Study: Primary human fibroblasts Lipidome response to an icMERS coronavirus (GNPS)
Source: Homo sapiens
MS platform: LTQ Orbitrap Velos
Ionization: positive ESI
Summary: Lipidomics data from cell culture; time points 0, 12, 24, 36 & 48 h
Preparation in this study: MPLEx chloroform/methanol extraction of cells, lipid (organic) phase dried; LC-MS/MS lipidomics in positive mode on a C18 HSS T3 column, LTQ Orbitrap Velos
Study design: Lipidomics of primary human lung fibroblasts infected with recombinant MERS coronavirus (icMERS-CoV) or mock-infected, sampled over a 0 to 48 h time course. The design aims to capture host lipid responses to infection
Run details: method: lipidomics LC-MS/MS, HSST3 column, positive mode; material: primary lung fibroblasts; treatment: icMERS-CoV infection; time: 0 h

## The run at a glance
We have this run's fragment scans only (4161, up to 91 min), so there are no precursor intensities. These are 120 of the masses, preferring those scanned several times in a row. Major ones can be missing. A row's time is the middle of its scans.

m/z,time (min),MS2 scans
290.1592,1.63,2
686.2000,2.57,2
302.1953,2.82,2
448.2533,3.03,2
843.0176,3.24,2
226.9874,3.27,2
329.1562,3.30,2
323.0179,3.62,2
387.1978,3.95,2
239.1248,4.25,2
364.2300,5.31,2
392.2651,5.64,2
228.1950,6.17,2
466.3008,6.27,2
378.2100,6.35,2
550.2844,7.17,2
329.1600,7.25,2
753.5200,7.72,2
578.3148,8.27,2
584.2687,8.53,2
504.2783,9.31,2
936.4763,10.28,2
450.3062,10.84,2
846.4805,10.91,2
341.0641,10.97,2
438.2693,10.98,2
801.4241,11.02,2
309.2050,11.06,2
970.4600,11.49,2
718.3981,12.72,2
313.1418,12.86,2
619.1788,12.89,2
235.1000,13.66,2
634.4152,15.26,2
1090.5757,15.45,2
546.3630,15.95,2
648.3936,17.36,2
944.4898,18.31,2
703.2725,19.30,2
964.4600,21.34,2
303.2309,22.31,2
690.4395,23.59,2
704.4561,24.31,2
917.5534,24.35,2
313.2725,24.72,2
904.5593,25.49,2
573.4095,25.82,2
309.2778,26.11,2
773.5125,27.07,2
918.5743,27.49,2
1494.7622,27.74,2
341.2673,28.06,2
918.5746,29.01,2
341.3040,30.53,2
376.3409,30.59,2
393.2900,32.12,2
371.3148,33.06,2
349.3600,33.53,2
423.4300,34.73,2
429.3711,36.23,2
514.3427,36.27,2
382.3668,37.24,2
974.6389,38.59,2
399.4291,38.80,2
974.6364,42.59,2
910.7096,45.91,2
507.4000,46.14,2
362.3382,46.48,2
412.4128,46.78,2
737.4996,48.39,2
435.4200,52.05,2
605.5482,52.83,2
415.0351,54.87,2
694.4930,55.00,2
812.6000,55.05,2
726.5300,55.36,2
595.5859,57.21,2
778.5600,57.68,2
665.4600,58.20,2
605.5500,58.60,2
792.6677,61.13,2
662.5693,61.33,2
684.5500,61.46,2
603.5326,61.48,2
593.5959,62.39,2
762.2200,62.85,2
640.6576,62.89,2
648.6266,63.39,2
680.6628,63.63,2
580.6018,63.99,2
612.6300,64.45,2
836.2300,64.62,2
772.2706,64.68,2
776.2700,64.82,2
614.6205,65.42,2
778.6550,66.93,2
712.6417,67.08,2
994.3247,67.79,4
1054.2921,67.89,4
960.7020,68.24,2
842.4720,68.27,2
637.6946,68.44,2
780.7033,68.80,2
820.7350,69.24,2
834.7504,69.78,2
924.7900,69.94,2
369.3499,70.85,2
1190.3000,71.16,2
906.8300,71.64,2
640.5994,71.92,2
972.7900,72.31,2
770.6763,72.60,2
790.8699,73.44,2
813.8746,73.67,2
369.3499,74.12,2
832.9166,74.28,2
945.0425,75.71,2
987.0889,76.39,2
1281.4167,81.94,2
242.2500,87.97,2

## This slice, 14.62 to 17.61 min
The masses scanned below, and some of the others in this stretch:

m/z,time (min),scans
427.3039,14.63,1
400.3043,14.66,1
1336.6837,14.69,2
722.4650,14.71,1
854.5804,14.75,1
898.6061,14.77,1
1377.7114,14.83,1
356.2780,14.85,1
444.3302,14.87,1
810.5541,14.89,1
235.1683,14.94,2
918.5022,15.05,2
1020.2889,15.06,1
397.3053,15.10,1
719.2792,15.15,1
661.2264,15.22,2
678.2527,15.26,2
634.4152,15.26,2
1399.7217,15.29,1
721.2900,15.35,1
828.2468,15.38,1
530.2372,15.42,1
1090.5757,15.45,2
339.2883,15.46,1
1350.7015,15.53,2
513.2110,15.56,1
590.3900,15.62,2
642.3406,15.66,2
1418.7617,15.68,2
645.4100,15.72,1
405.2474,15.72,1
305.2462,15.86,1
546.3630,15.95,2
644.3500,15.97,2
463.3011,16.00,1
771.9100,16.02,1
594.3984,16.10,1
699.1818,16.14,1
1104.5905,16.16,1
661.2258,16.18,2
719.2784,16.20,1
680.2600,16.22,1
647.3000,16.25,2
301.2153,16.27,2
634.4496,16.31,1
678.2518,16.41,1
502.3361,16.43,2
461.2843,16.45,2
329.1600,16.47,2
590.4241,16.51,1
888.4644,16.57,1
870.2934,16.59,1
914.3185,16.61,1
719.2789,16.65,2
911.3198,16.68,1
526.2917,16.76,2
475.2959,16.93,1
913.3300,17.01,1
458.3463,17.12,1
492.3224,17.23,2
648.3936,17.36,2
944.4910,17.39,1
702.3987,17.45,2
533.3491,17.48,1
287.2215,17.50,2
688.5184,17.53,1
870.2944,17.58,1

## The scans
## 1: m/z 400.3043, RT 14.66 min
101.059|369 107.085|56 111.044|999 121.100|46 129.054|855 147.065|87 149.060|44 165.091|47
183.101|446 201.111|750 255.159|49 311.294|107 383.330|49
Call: Tentative composition C22H42NO5+. Confidence 0.86.
Peak formulas, by exact mass: 101.059: C5H9O2+; 107.085: C8H11+; 111.044: C6H7O2+; 121.100: C9H13+; 129.054: C6H9O3+; 147.065: C6H11O4+; 149.060: C9H9O2+; 165.091: C10H13O2+; 183.101: C10H15O3+; 201.111: C10H17O4+ (C12H25NO lost); 255.159: C14H23O4+ (C8H19NO lost); 311.294: C20H39O2+ (C2H3NO3 lost)

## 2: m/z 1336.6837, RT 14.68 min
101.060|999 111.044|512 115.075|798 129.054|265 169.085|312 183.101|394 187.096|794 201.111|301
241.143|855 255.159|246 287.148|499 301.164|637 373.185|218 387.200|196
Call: Small ions: 129.054 C6H9O3+, 101.060 C5H9O2+. No formula scored well. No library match.

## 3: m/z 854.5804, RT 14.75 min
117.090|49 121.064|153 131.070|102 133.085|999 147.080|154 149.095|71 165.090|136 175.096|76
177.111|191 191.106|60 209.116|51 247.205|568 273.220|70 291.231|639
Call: [M+NH4]+ of C43H80O15; a weak lead is CCCCCCCCCc1ccc(OCCOCCOCCOCCOCCOCCOCCOCCOCCOCCOCCOCCOCCOCCO)cc1 or something close to it. Confidence 0.52.
Peak formulas, by exact mass: 117.090: C6H13O2+; 121.064: C8H9O+; 131.070: C6H11O3+; 133.085: C6H13O3+; 147.080: C10H11O+; 149.095: C10H13O+; 165.090: C10H13O2+; 175.096: C8H15O4+; 177.111: C8H17O4+; 191.106: C12H15O2+; 209.116: C12H17O3+; 247.205: C17H27O+; 273.220: C19H29O+; 291.231: C19H31O2+
Chance of each structure for C43H80O15 [M+NH4]+: CCCCCCCCCc1ccc(OCCOCCOCCOCCOCCOCCOCCOCCOCCOCCOCCOCCOCCOCCO)cc1, p=15%; CCC(C)CCC(CC)c1ccc(OCCOCCOCCOCCOCCOCCOCCOCCOCCOCCOCCOCCOCCOCCO)cc1, p=4%; CCCCCCC(C)(C)c1ccc(OCCOCCOCCOCCOCCOCCOCCOCCOCCOCCOCCOCCOCCOCCO)cc1, p=3%; none of these, p=78%

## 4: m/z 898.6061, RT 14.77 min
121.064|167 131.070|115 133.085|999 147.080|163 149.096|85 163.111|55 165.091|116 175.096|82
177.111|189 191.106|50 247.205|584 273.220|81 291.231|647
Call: [M+NH4]+ of C45H84O16; a weak lead is CCCCCCCCCc1ccc(OCCOCCOCCOCCOCCOCCOCCOCCOCCOCCOCCOCCOCCOCCOCCO)cc1 or something close to it. Confidence 0.52.
Peak formulas, by exact mass: 121.064: C8H9O+; 131.070: C6H11O3+; 133.085: C6H13O3+; 147.080: C10H11O+; 149.096: C10H13O+; 163.111: C11H15O+; 165.091: C10H13O2+; 175.096: C8H15O4+; 177.111: C8H17O4+; 191.106: C12H15O2+; 247.205: C17H27O+; 273.220: C19H29O+; 291.231: C19H31O2+
Chance of each structure for C45H84O16 [M+NH4]+: CCCCCCCCCc1ccc(OCCOCCOCCOCCOCCOCCOCCOCCOCCOCCOCCOCCOCCOCCOCCO)cc1, p=16%; CCCCCC(C)(CC)c1ccc(OCCOCCOCCOCCOCCOCCOCCOCCOCCOCCOCCOCCOCCOCCOCCO)cc1, p=4%; none of these, p=80%

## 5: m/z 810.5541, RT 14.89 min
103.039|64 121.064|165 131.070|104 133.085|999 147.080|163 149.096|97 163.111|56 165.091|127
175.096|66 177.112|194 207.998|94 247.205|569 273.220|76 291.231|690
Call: [M+NH4]+ of C41H76O14; a weak lead is CCCCCCCCCc1ccc(OCCOCCOCCOCCOCCOCCOCCOCCOCCOCCOCCOCCOCCO)cc1 or something close to it. Confidence 0.53. Class: Phenol ethers.
Peak formulas, by exact mass: 103.039: C4H7O3+; 121.064: C8H9O+; 131.070: C6H11O3+; 133.085: C6H13O3+; 147.080: C10H11O+; 149.096: C10H13O+; 163.111: C11H15O+; 165.091: C10H13O2+; 175.096: C8H15O4+; 177.112: C8H17O4+; 247.205: C17H27O+; 273.220: C19H29O+; 291.231: C19H31O2+
Chance of each structure for C41H76O14 [M+NH4]+: CCCCCCCCCc1ccc(OCCOCCOCCOCCOCCOCCOCCOCCOCCOCCOCCOCCOCCO)cc1, p=28%; CCC(C)CCC(CC)c1ccc(OCCOCCOCCOCCOCCOCCOCCOCCOCCOCCOCCOCCOCCO)cc1, p=6%; CCCCCCC(C)(C)c1ccc(OCCOCCOCCOCCOCCOCCOCCOCCOCCOCCOCCOCCOCCO)cc1, p=5%; CCCCCC(C)(CC)c1ccc(OCCOCCOCCOCCOCCOCCOCCOCCOCCOCCOCCOCCOCCO)cc1, p=4%; none of these, p=57%

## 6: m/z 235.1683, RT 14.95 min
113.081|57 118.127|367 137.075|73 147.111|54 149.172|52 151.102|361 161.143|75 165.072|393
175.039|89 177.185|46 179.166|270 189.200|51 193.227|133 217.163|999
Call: The ion is C15H23O2+. This scan alone may not settle the call. Some main peaks are unassigned, so the spectrum may be mixed.

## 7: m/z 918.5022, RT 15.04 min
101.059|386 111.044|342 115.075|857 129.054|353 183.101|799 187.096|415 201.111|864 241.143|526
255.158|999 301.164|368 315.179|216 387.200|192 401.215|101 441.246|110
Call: Tentative composition C45H76NO18+. Confidence 0.61.
Peak formulas, by exact mass: 101.059: C5H9O2+; 111.044: C6H7O2+; 115.075: C6H11O2+; 129.054: C6H9O3+; 183.101: C10H15O3+; 187.096: C9H15O4+; 201.111: C10H17O4+; 241.143: C13H21O4+; 255.158: C14H23O4+; 301.164: C15H25O6+; 315.179: C16H27O6+; 387.200: C19H31O8+; 401.215: C20H33O8+; 441.246: C23H37O8+
Chance of each structure for C45H72O18 [M+NH4]+: CCC1CC(=O)OC(CC)CC(=O)OC(CC)CC(=O)OC(CC)CC(=O)OC(CC)CC(=O)OC(CC)CC(=O)OC(CC)CC(=O)OC(CC)CC(=O)OC(CC)CC(=O)O1, p=26%; none of these, p=74%

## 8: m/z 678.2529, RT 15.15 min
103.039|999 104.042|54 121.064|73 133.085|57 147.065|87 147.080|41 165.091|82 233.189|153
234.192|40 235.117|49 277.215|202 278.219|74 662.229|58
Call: Tentative composition C36H40NO12+. Another ion of the same compound would help confirm this. Confidence 0.62.
Peak formulas, by exact mass: 103.039: C4H7O3+; 121.064: C8H9O+; 133.085: C6H13O3+; 147.065: C6H11O4+; 147.080: C10H11O+; 165.091: C10H13O2+; 233.189: C16H25O+; 235.117: C10H19O6+; 277.215: C18H29O2+

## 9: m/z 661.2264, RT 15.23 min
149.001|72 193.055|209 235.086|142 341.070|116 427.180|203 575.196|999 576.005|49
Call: Tentative composition C36H37O12+. This scan alone may not settle the call.

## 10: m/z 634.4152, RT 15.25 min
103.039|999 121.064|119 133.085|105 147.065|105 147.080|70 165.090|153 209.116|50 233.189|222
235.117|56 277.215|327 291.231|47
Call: Likely formula C32H56O11 ([M+NH4]+, ion C32H60NO11+). Confidence 0.92.
Peak formulas, by exact mass: 103.039: C4H7O3+; 121.064: C8H9O+; 133.085: C6H13O3+; 147.065: C6H11O4+; 147.080: C10H11O+; 165.090: C10H13O2+; 209.116: C12H17O3+; 233.189: C16H25O+; 235.117: C10H19O6+; 277.215: C18H29O2+; 291.231: C19H31O2+
Chance of each structure for C32H56O11 [M+NH4]+: CC(C)(C)CC(C)(C)c1ccc(OCCOCCOCCOCCOCCOCCOCCOCCOCC(=O)O)cc1 (in silico), p=16%; CCCCCCCCc1ccc(OCCOCCOCCOCCOCCOCCOCCOCCOCC(=O)O)cc1, p=7%; CCCCCCCCc1ccccc1OCCOCCOCCOCCOCCOCCOCCOCCOCC(=O)O, p=4%; none of these, p=73%

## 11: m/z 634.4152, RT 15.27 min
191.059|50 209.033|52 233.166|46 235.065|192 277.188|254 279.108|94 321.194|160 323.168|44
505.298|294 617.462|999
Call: The ion is C32H60NO11+. This scan alone may not settle the call. Some main peaks are unassigned, so the spectrum may be mixed.

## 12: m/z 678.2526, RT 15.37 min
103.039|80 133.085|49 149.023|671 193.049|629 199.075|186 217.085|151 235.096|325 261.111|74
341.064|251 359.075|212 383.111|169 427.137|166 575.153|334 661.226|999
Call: Likely formula C36H36O12 ([M+NH4]+, ion C36H40NO12+). Confidence 0.71.
Peak formulas, by exact mass: 103.039: C4H7O3+; 133.085: C6H13O3+; 149.023: C8H5O3+; 193.049: C10H9O4+; 199.075: C13H11O2+; 217.085: C13H13O3+; 235.096: C13H15O4+; 261.111: C15H17O4+; 341.064: C18H13O7+; 359.075: C18H15O8+; 383.111: C21H19O7+; 427.137: C23H23O8+; 575.153: C31H27O11+ (C5H13NO lost); 661.226: C36H37O12+ (NH3 lost)
Chance of each structure for C36H36O12 [M+NH4]+: CC1(C)COC(=O)c2ccc(cc2)C(=O)OCCOC(=O)c2ccc(cc2)C(=O)OCC(C)(C)COC(=O)c2ccc(cc2)C(=O)OC1 (in silico), p=6%; CC1(C)COC(=O)c2cccc(c2)C(=O)OCCOC(=O)c2cccc(c2)C(=O)OCC(C)(C)COC(=O)c2cccc(c2)C(=O)OC1 (in silico), p=5%; none of these, p=89%

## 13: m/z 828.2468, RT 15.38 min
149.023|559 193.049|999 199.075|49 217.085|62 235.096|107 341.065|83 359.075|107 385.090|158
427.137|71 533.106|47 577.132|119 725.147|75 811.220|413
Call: Likely formula C43H38O16 ([M+NH4]+, ion C43H42NO16+). Confidence 0.82.
Peak formulas, by exact mass: 149.023: C8H5O3+; 193.049: C10H9O4+; 199.075: C13H11O2+; 217.085: C13H13O3+; 235.096: C13H15O4+; 341.065: C18H13O7+; 359.075: C18H15O8+; 385.090: C20H17O8+; 427.137: C23H23O8+; 533.106: C28H21O11+; 577.132: C30H25O12+; 725.147: C38H29O15+ (C5H13NO lost); 811.220: C43H39O16+ (NH3 lost)

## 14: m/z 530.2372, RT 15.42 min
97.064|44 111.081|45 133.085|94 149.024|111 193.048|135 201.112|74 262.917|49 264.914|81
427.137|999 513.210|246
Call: Likely formula C28H32O9 ([M+NH4]+, ion C28H36NO9+). Confidence 0.72.
Peak formulas, by exact mass: 97.064: C6H9O+; 133.085: C6H13O3+; 149.024: C8H5O3+; 193.048: C10H9O4+; 201.112: C10H17O4+; 427.137: C23H23O8+ (C5H13NO lost); 513.210: C28H33O9+ (NH3 lost)

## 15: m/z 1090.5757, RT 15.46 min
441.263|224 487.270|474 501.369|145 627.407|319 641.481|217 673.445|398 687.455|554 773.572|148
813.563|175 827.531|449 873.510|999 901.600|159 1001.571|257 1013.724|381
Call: Tentative composition C53H88NO22+. Confidence 0.55.
Peak formulas, by exact mass: 441.263: C27H37O5+; 501.369: C35H49O2+; 627.407: C34H59O10+; 641.481: C33H69O11+; 687.455: C36H65NO11+•; 813.563: C52H77O7+; 873.510: C44H75NO16+•

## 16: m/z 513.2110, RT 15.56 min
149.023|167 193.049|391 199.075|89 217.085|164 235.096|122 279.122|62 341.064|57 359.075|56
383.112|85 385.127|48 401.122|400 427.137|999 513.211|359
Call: Tentative composition C28H33O9+. Confidence 0.56.
Peak formulas, by exact mass: 149.023: C8H5O3+; 193.049: C10H9O4+; 199.075: C13H11O2+; 217.085: C13H13O3+; 235.096: C13H15O4+; 279.122: C15H19O5+; 341.064: C18H13O7+ (C10H20O2 lost); 359.075: C18H15O8+ (C10H18O lost); 383.112: C21H19O7+ (C7H14O2 lost); 385.127: C21H21O7+ (C7H12O2 lost); 401.122: C21H21O8+ (C7H12O lost); 427.137: C23H23O8+ (C5H10O lost); 513.211: C28H33O9+ (precursor)

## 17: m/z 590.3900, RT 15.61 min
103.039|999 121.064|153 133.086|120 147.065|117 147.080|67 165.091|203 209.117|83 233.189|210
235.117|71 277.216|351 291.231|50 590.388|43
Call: Likely formula C30H52O10 ([M+NH4]+, ion C30H56NO10+). Confidence 0.98. Class: Benzene and substituted derivatives.
Peak formulas, by exact mass: 103.039: C4H7O3+; 121.064: C8H9O+; 133.086: C6H13O3+; 147.065: C6H11O4+; 147.080: C10H11O+; 165.091: C10H13O2+; 209.117: C12H17O3+; 233.189: C16H25O+; 235.117: C10H19O6+; 277.216: C18H29O2+; 291.231: C19H31O2+; 590.388: C30H56NO10+ (precursor)
Chance of each structure for C30H52O10 [M+NH4]+: CC(C)(C)CC(C)(C)c1ccc(OCCOCCOCCOCCOCCOCCOCCOCC(=O)O)cc1 (in silico), p=20%; CCCCCCCCc1ccc(OCCOCCOCCOCCOCCOCCOCCOCC(=O)O)cc1, p=8%; none of these, p=72%

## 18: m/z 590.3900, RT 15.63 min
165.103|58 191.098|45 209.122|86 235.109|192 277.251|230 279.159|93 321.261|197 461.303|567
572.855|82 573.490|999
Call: The ion is C30H56NO10+. This scan alone may not settle the call. Some main peaks are unassigned, so the spectrum may be mixed.

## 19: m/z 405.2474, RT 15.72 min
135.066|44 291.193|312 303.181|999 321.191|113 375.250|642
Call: Ranked ion formulas (unconfirmed): C21H33N4O4+, score 0.17. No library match.

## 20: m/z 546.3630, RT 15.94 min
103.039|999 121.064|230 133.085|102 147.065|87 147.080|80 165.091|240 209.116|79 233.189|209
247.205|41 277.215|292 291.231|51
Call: Likely formula C28H48O9 ([M+NH4]+, ion C28H52NO9+). Confidence 0.99. Class: Benzene and substituted derivatives.
Peak formulas, by exact mass: 103.039: C4H7O3+; 121.064: C8H9O+; 133.085: C6H13O3+; 147.065: C6H11O4+; 147.080: C10H11O+; 165.091: C10H13O2+; 209.116: C12H17O3+; 233.189: C16H25O+; 247.205: C17H27O+; 277.215: C18H29O2+; 291.231: C19H31O2+
Chance of each structure for C28H48O9 [M+NH4]+: CC(C)(C)CC(C)(C)c1ccc(OCCOCCOCCOCCOCCOCCOCC(=O)O)cc1 (in silico), p=21%; none of these, p=79%

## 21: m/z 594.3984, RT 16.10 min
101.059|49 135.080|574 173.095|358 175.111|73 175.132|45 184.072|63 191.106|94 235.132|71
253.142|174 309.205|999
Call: Likely formula C33H52O8 ([M+NH4]+, ion C33H56NO8+). Confidence 0.99. Class: Benzene and substituted derivatives.
Peak formulas, by exact mass: 101.059: C5H9O2+; 135.080: C9H11O+; 173.095: C12H13O+; 175.111: C12H15O+; 175.132: C9H19O3+; 191.106: C12H15O2+; 235.132: C14H19O3+; 253.142: C14H21O4+; 309.205: C18H29O4+
Chance of each structure for C33H52O8 [M+NH4]+: CCCCOCCOCC(O)COc1ccc(C(C)(C)c2ccc(OCC(O)COCCOCCCC)cc2)cc1 (in silico), p=21%; none of these, p=79%

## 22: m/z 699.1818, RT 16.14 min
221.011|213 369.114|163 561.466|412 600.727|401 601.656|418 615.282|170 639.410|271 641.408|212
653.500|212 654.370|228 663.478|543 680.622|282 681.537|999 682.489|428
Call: Tentative composition C36H36KO12+. Another ion of the same compound would help confirm this.

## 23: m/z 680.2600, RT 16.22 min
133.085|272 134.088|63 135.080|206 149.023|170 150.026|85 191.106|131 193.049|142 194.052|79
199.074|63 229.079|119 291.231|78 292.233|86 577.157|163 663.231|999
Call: No formula scored well. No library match.

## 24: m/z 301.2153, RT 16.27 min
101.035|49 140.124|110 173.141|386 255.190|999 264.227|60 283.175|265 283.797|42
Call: Tentative composition C20H29O2+. This scan alone may not settle the call. Some main peaks are unassigned, so the spectrum may be mixed.

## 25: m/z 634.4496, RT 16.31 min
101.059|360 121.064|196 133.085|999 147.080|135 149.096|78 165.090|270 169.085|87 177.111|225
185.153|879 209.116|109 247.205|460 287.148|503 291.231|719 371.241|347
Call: [M+NH4]+ of C33H60O10: Nonoxynol-9, CCCCCCCCCc1ccc(OCCOCCOCCOCCOCCOCCOCCOCCOCCO)cc1, or an isomer much like it. Confidence 0.93. Class: Phenol ethers.
Peak formulas, by exact mass: 101.059: C5H9O2+; 121.064: C8H9O+; 133.085: C6H13O3+; 147.080: C10H11O+; 149.096: C10H13O+; 165.090: C10H13O2+; 169.085: C9H13O3+; 177.111: C8H17O4+; 185.153: C11H21O2+; 209.116: C12H17O3+; 247.205: C17H27O+; 287.148: C14H23O6+; 291.231: C19H31O2+; 371.241: C20H35O6+
Chance of each structure for C33H60O10 [M+NH4]+: Nonoxynol-9, CCCCCCCCCc1ccc(OCCOCCOCCOCCOCCOCCOCCOCCOCCO)cc1, p=36%; CCC(C)CC(C)(CC)c1ccc(OCCOCCOCCOCCOCCOCCOCCOCCOCCO)cc1, p=6%; CCC(C)CCC(CC)c1ccc(OCCOCCOCCOCCOCCOCCOCCOCCOCCO)cc1, p=5%; CCCCCCC(C)(C)c1ccc(OCCOCCOCCOCCOCCOCCOCCOCCOCCO)cc1, p=4%; none of these, p=49%

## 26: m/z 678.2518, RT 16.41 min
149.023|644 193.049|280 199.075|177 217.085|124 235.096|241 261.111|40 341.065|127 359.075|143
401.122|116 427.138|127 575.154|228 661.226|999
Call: Likely formula C36H36O12 ([M+NH4]+, ion C36H40NO12+). Confidence 0.71.
Peak formulas, by exact mass: 149.023: C8H5O3+; 193.049: C10H9O4+; 199.075: C13H11O2+; 217.085: C13H13O3+; 235.096: C13H15O4+; 261.111: C15H17O4+; 341.065: C18H13O7+; 359.075: C18H15O8+; 401.122: C21H21O8+; 427.138: C23H23O8+; 575.154: C31H27O11+ (C5H13NO lost); 661.226: C36H37O12+ (NH3 lost)
Chance of each structure for C36H36O12 [M+NH4]+: CC1(C)COC(=O)c2ccc(cc2)C(=O)OCCOC(=O)c2ccc(cc2)C(=O)OCC(C)(C)COC(=O)c2ccc(cc2)C(=O)OC1 (in silico), p=6%; CC1(C)COC(=O)c2cccc(c2)C(=O)OCCOC(=O)c2cccc(c2)C(=O)OCC(C)(C)COC(=O)c2cccc(c2)C(=O)OC1 (in silico), p=5%; none of these, p=89%

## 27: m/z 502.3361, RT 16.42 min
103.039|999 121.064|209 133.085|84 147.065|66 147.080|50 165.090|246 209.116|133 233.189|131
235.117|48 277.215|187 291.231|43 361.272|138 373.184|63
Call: [M+NH4]+ of C26H44O8; a weak lead is CC(C)(C)CC(C)(C)c1ccc(OCCOCCOCCOCCOCCOCC(=O)O)cc1 or something close to it. Confidence 0.53. Class: Benzene and substituted derivatives.
Peak formulas, by exact mass: 103.039: C4H7O3+; 121.064: C8H9O+; 133.085: C6H13O3+; 147.065: C6H11O4+; 147.080: C10H11O+; 165.090: C10H13O2+; 209.116: C12H17O3+; 233.189: C16H25O+; 235.117: C10H19O6+; 277.215: C18H29O2+; 291.231: C19H31O2+; 361.272: C23H37O3+; 373.184: C18H29O8+ (C8H19N lost)
Chance of each structure for C26H44O8 [M+NH4]+: CC(C)(C)CC(C)(C)c1ccc(OCCOCCOCCOCCOCCOCC(=O)O)cc1, p=39%; CCCCCC(C)(C)c1ccc(OCCOCCOCCOCCOCCOCC(=O)O)cc1, p=5%; CCCCCCCCc1ccc(OCCOCCOCCOCCOCCOCC(=O)O)cc1, p=4%; none of these, p=52%

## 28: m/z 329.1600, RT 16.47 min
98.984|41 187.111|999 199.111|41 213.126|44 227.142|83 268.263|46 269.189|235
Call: Ranked ion formulas (unconfirmed): C17H21N4O3+, score 0.15. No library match.

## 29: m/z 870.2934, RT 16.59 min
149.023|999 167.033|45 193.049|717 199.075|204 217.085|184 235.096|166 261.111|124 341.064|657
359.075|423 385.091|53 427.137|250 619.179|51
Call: Tentative composition C46H48NO16+. Confidence 0.66.
Peak formulas, by exact mass: 149.023: C8H5O3+; 167.033: C8H7O4+; 193.049: C10H9O4+; 199.075: C13H11O2+; 217.085: C13H13O3+; 235.096: C13H15O4+; 261.111: C15H17O4+; 341.064: C18H13O7+; 359.075: C18H15O8+; 385.091: C20H17O8+; 427.137: C23H23O8+; 619.179: C33H31O12+

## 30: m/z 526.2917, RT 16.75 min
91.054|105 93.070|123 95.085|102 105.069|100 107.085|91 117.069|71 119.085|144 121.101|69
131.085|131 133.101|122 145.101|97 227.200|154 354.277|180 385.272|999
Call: lysophosphatidylethanolamine; LPE 22:6; C27H44NO7P; [M+H]+.
Peak formulas, by exact mass: 91.054: C7H7+; 93.070: C7H9+; 95.085: C7H11+; 105.069: C8H9+; 107.085: C8H11+; 117.069: C9H9+; 119.085: C9H11+; 121.101: C9H13+; 131.085: C10H11+; 133.101: C10H13+; 145.101: C11H13+; 227.200: C14H27O2+; 385.272: C25H37O3+ (C2H8NO4P lost)

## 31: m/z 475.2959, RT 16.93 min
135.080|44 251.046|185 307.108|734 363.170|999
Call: Likely formula C28H43O4P ([M+H]+, ion C28H44O4P+). Confidence 0.99. Class: Organic phosphoric acids and derivatives.
Peak formulas, by exact mass: 135.080: C9H11O+; 251.046: C12H12O4P+; 307.108: C16H20O4P+ (C12H24 lost); 363.170: C20H28O4P+ (C8H16 lost)
Chance of each structure for C28H43O4P [M+H]+: bis(2,4-ditert-butylphenyl) hydrogen phosphate, CC(C)(C)c1ccc(OP(=O)(O)Oc2ccc(C(C)(C)C)cc2C(C)(C)C)c(C(C)(C)C)c1, p=35%; none of these, p=65%

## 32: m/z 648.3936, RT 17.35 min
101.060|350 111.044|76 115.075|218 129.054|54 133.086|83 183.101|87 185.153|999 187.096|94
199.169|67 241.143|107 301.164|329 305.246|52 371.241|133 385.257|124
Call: Tentative composition C32H58NO12+. Confidence 0.63.
Peak formulas, by exact mass: 101.060: C5H9O2+; 111.044: C6H7O2+; 115.075: C6H11O2+; 129.054: C6H9O3+; 133.086: C6H13O3+; 183.101: C10H15O3+; 185.153: C11H21O2+; 187.096: C9H15O4+; 199.169: C12H23O2+; 241.143: C13H21O4+; 301.164: C15H25O6+; 305.246: C20H33O2+; 371.241: C20H35O6+; 385.257: C21H37O6+

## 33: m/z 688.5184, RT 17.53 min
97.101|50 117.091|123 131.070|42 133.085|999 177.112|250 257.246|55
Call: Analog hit: Polidocanol | CCCCCCCCCCCCOCCOCCOCCOCCOCCOCCOCCOCCOCCO | [M+NH4]+ | delta +88.0524 | +C4H8O2. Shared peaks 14, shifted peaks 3. That gives C34H70O12 ([M+NH4]+). Treat the relationship as a lead only.
Peak formulas, by exact mass: 97.101: C7H13+; 117.091: C6H13O2+; 131.070: C6H11O3+; 133.085: C6H13O3+; 177.112: C8H17O4+; 257.246: C16H33O2+

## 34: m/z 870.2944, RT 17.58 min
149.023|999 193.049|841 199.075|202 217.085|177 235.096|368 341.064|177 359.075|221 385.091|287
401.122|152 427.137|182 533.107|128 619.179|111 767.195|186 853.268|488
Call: Tentative composition C46H48NO16+. Confidence 0.66.
Peak formulas, by exact mass: 149.023: C8H5O3+; 193.049: C10H9O4+; 199.075: C13H11O2+; 217.085: C13H13O3+; 235.096: C13H15O4+; 341.064: C18H13O7+; 359.075: C18H15O8+; 385.091: C20H17O8+; 401.122: C21H21O8+; 427.137: C23H23O8+; 533.107: C28H21O11+; 619.179: C33H31O12+; 767.195: C41H35O15+ (C5H13NO lost); 853.268: C46H45O16+ (NH3 lost)

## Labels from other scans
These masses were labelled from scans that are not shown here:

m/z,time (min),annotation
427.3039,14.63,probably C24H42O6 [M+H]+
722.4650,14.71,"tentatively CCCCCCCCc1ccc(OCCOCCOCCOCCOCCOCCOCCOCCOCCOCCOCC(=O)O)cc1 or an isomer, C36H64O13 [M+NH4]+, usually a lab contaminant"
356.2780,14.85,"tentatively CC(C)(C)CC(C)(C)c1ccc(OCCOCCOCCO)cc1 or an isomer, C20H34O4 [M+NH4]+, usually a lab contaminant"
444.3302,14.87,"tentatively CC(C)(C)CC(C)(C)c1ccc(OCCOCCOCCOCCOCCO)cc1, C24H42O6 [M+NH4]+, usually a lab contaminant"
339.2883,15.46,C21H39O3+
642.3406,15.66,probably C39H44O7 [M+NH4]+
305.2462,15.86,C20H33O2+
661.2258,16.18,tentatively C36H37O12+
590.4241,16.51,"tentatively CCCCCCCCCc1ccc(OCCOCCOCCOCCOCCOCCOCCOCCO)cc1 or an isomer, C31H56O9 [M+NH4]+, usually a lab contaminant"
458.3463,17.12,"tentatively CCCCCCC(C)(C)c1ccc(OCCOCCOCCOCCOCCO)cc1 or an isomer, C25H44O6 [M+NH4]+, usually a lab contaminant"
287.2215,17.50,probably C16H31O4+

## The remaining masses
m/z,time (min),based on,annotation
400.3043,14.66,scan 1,tentatively C22H42NO5+
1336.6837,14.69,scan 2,not assigned
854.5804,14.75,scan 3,"tentatively CCCCCCCCCc1ccc(OCCOCCOCCOCCOCCOCCOCCOCCOCCOCCOCCOCCOCCOCCO)cc1 or an isomer, C43H80O15 [M+NH4]+, usually a lab contaminant"
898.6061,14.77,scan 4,"tentatively CCCCCCCCCc1ccc(OCCOCCOCCOCCOCCOCCOCCOCCOCCOCCOCCOCCOCCOCCOCCO)cc1 or an isomer, C45H84O16 [M+NH4]+, usually a lab contaminant"
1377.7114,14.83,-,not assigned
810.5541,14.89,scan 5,"tentatively CCCCCCCCCc1ccc(OCCOCCOCCOCCOCCOCCOCCOCCOCCOCCOCCOCCOCCO)cc1 or an isomer, C41H76O14 [M+NH4]+, usually a lab contaminant"
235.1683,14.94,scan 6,probably C15H23O2+ (the spectrum may be mixed)
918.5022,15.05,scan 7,tentatively C45H76NO18+
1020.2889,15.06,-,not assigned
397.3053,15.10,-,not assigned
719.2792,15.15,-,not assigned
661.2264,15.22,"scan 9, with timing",probably [M+H]+ of the molecule that gives 678.2527 (C36H36O12)
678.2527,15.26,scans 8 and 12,probably C36H36O12 [M+NH4]+
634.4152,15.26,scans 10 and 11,probably C32H56O11 [M+NH4]+
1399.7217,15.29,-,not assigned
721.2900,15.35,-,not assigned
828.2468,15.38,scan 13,probably C43H38O16 [M+NH4]+
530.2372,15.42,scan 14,probably C28H32O9 [M+NH4]+
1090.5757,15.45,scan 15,tentatively C53H88NO22+
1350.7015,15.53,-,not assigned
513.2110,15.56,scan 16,tentatively C28H33O9+
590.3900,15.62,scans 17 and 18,probably C30H52O10 [M+NH4]+
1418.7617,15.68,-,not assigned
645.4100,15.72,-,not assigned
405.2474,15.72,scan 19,not assigned
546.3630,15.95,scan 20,probably C28H48O9 [M+NH4]+
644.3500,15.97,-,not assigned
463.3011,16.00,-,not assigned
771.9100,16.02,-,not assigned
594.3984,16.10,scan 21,probably C33H52O8 [M+NH4]+
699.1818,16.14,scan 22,tentatively C36H36KO12+
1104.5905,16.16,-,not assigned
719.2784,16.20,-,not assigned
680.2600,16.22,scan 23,not assigned
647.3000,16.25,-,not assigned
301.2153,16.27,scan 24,tentatively C20H29O2+ (the spectrum may be mixed)
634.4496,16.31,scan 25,"Nonoxynol-9 or an isomer, C33H60O10 [M+NH4]+, usually a lab contaminant"
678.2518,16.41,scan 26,probably C36H36O12 [M+NH4]+
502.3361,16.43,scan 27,"tentatively CC(C)(C)CC(C)(C)c1ccc(OCCOCCOCCOCCOCCOCC(=O)O)cc1 or an isomer, C26H44O8 [M+NH4]+, usually a lab contaminant"
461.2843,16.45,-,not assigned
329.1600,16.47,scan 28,not assigned
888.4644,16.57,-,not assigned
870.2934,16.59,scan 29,tentatively C46H48NO16+
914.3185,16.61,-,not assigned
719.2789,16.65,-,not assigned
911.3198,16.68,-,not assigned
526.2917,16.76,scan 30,"LPE 22:6, C27H44NO7P [M+H]+"
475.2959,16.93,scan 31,probably C28H43O4P [M+H]+
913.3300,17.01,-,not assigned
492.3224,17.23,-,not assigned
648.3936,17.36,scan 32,tentatively C32H58NO12+
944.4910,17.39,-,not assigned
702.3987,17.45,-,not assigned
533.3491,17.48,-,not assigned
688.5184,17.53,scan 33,probably C34H70O12 [M+NH4]+
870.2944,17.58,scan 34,tentatively C46H48NO16+

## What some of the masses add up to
- At 15.26 min, 2 masses probably come from one molecule, C36H36O12: 678.2527 [M+NH4]+ and 661.2264 [M+H]+.